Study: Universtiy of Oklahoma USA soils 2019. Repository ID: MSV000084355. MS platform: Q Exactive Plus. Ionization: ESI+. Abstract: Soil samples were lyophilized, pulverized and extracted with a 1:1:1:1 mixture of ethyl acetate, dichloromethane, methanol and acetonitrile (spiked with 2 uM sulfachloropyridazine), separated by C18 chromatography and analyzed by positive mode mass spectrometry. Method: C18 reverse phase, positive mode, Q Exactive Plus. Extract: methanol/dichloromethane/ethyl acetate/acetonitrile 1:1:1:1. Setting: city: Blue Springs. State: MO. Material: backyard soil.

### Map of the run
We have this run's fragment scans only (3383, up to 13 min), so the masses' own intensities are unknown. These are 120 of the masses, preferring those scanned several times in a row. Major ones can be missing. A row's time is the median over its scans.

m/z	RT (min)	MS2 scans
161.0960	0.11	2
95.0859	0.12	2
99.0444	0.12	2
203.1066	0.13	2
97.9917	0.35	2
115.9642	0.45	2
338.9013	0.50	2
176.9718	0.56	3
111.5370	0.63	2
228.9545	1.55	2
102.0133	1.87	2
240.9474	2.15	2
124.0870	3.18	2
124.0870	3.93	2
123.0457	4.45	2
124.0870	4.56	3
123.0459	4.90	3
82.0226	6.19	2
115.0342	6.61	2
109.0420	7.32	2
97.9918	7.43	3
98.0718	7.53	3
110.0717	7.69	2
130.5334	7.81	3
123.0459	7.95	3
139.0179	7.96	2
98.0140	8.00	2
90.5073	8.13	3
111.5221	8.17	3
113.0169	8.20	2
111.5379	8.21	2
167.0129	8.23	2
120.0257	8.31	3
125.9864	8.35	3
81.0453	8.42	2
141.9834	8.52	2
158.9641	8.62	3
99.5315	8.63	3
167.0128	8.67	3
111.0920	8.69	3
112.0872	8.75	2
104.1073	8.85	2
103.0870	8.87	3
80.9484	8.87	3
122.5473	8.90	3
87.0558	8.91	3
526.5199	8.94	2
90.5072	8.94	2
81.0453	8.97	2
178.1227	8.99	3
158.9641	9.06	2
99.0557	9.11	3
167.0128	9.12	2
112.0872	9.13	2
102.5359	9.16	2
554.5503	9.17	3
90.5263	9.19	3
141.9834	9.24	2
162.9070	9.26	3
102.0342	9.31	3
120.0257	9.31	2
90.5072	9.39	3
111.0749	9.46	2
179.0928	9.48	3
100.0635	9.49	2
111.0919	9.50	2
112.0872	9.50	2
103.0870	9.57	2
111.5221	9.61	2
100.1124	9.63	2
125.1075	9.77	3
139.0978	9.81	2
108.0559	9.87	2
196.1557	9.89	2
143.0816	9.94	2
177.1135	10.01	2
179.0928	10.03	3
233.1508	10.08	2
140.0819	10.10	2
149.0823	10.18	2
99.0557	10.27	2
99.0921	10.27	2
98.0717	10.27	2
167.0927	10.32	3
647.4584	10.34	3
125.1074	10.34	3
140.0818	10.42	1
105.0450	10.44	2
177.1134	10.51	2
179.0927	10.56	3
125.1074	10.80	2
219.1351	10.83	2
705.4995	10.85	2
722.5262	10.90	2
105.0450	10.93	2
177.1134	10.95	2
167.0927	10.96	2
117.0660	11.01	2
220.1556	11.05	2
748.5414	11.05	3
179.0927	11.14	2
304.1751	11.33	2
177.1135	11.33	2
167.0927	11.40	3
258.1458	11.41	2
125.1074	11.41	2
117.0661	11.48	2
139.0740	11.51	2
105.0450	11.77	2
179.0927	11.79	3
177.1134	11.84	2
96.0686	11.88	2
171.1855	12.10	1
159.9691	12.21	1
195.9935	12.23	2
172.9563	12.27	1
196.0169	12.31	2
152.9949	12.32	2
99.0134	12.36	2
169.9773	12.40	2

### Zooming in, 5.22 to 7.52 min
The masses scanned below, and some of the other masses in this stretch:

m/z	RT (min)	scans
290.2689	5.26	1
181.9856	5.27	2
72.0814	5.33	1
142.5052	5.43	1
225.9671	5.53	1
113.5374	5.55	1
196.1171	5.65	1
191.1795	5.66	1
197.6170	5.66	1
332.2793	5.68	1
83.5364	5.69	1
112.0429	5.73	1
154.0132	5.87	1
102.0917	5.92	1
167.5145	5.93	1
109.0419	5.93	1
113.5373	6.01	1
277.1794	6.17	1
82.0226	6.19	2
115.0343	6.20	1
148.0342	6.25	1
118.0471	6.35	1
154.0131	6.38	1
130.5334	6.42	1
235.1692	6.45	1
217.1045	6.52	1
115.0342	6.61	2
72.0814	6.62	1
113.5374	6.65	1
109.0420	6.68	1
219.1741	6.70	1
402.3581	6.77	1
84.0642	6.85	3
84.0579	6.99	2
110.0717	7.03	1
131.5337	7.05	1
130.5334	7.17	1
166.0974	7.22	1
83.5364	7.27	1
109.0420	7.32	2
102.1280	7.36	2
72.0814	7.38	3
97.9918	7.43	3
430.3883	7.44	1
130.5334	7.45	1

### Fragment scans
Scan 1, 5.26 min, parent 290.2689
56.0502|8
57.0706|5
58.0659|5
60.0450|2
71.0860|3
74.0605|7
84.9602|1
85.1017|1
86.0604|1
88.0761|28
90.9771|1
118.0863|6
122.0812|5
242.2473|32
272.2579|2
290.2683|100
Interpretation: C16H36NO3+; most likely C16H35NO3 as [M+H]+. No structure assigned.
Structure candidates for C16H35NO3 [M+H]+, most likely first: N,N-bis(2-hydroxyethyl)dodecan-1-amine oxide, CCCCCCCCCCCC[N+]([O-])(CCO)CCO, p=49%; not listed, p=51%
Peak assignments: 290.2683 = C16H36NO3+ (precursor); 272.2579 = C16H34NO2+; 242.2473 = C15H32NO+; 122.0812 = C4H12NO3+; 118.0863 = C5H12NO2+; 88.0761 = C4H10NO+; 74.0605 = C3H8NO+; 71.0860 = C5H11+; 60.0450 = C2H6NO+; 58.0659 = C3H8N+; 57.0706 = C4H9+; 56.0502 = C3H6N+

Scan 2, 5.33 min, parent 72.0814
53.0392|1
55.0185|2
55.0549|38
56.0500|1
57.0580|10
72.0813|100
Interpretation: Tentative composition C4H10N+.
Peak assignments: 72.0813 = C4H10N+ (precursor); 55.0549 = C4H7+

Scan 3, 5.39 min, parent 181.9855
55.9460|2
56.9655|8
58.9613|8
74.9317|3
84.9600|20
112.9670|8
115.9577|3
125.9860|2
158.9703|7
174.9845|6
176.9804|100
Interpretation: Reads as inorganic or metal-containing ion.

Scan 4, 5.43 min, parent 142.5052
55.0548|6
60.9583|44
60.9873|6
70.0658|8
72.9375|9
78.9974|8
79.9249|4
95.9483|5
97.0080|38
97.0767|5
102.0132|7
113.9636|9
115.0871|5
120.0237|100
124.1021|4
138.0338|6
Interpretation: Unknown.

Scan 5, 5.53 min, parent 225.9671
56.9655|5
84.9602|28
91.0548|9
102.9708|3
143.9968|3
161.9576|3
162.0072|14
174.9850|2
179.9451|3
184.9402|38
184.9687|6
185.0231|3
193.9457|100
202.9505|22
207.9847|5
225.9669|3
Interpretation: Reads as inorganic or metal-containing ion.

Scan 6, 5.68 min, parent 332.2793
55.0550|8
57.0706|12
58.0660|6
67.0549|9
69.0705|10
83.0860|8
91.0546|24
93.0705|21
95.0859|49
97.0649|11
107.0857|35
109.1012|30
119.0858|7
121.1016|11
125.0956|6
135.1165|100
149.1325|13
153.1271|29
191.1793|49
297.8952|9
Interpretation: C18H38NO4+; most likely C18H34O4 as [M+NH4]+. No structure assigned.
Structure candidates for C18H34O4 [M+NH4]+, most likely first: CC(C)CC(C)(C#CC(C)(CC(C)C)OCCO)OCCO, p=25%; not listed, p=75%
Peak assignments: 153.1271 = C10H17O+; 149.1325 = C11H17+; 135.1165 = C10H15+; 125.0956 = C8H13O+; 121.1016 = C9H13+; 119.0858 = C9H11+; 109.1012 = C8H13+; 107.0857 = C8H11+; 97.0649 = C6H9O+; 95.0859 = C7H11+; 93.0705 = C7H9+; 91.0546 = C7H7+; 83.0860 = C6H11+; 69.0705 = C5H9+; 67.0549 = C5H7+; 57.0706 = C4H9+; 55.0550 = C4H7+

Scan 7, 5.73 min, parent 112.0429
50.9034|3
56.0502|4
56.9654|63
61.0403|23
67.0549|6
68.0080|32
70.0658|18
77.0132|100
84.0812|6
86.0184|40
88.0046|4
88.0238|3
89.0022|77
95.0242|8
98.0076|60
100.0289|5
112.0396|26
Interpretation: Unassigned.

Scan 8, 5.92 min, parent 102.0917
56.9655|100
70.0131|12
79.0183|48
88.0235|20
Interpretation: Tentative composition C5H12NO+. The call may need more than this one scan. Much of the strong signal is not assigned to this ion.

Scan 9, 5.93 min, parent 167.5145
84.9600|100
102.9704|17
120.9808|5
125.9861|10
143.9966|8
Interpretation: Reads as inorganic or metal-containing ion.

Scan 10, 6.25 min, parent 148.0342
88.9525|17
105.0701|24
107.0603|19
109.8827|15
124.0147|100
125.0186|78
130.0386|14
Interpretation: Unassigned.

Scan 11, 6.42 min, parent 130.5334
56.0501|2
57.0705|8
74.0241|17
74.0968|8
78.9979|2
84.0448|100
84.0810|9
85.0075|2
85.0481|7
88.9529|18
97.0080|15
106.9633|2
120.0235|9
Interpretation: Unknown.

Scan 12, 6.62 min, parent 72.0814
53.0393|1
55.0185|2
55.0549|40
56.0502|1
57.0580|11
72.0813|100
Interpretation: Tentative composition C4H10N+.
Peak assignments: 72.0813 = C4H10N+ (precursor); 55.0549 = C4H7+

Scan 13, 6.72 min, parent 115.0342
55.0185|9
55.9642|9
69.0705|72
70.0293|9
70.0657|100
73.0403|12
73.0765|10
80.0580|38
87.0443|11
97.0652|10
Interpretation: No confident match or formula.

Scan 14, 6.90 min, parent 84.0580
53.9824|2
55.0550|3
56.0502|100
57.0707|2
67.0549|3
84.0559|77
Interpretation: C3H6N3+; most likely C3H5N3 as [M+H]+. No structure assigned.

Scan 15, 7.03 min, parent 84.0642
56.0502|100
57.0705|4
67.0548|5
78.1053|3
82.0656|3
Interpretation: No confident match or formula.

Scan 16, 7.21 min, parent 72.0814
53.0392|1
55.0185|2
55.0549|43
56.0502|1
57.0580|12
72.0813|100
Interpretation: Tentative composition C4H10N+.
Peak assignments: 72.0813 = C4H10N+ (precursor); 55.0549 = C4H7+

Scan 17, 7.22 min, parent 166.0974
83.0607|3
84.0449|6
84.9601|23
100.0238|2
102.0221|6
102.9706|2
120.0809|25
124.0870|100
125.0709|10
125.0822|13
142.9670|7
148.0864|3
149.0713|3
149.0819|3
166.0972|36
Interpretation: C8H12N3O+; most likely C8H11N3O as [M+H]+. No structure assigned.
Peak assignments: 166.0972 = C8H12N3O+ (precursor); 125.0709 = C6H9N2O+; 124.0870 = C6H10N3+; 84.0449 = C4H6NO+

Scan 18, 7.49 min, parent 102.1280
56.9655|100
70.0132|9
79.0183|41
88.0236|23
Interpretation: Tentative composition C6H16N+. The call may need more than this one scan. Much of the strong signal is not assigned to this ion.

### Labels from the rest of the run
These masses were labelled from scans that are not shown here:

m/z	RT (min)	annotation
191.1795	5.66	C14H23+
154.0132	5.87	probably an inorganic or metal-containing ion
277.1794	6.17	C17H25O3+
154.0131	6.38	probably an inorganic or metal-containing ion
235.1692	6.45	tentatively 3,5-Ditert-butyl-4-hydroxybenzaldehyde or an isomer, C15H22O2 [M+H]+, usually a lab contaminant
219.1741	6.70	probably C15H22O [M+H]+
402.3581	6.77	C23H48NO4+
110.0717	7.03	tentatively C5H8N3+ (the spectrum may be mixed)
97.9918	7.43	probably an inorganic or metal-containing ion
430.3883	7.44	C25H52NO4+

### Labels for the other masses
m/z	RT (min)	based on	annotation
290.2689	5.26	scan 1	probably C16H35NO3 [M+H]+
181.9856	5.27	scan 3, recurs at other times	probably an inorganic or metal-containing ion (perhaps background, or a peak's tail)
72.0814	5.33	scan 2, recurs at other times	tentatively C4H10N+ (perhaps background, or a peak's tail)
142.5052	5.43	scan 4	unassigned
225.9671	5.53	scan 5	probably an inorganic or metal-containing ion
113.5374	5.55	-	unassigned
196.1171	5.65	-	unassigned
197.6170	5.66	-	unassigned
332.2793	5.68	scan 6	probably C18H34O4 [M+NH4]+
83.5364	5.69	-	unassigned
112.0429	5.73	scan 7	unassigned
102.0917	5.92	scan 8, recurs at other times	tentatively C5H12NO+ (the spectrum may be mixed) (perhaps background, or a peak's tail)
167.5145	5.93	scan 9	probably an inorganic or metal-containing ion
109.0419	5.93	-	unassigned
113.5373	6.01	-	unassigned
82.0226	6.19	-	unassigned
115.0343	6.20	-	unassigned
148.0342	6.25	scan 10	unassigned
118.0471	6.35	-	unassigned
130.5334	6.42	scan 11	unassigned
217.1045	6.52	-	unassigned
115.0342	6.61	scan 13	unassigned
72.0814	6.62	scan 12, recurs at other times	tentatively C4H10N+ (perhaps background, or a peak's tail)
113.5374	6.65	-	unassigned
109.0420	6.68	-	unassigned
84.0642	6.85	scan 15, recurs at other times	unassigned (perhaps background, or a peak's tail)
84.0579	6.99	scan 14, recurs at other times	probably C3H5N3 [M+H]+ (perhaps background, or a peak's tail)
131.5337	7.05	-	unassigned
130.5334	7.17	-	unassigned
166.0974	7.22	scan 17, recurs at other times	probably C8H11N3O [M+H]+ (perhaps background, or a peak's tail)
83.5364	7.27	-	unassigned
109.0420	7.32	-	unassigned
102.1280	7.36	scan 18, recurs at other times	tentatively C6H16N+ (the spectrum may be mixed) (perhaps background, or a peak's tail)
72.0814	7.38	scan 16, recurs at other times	tentatively C4H10N+ (perhaps background, or a peak's tail)
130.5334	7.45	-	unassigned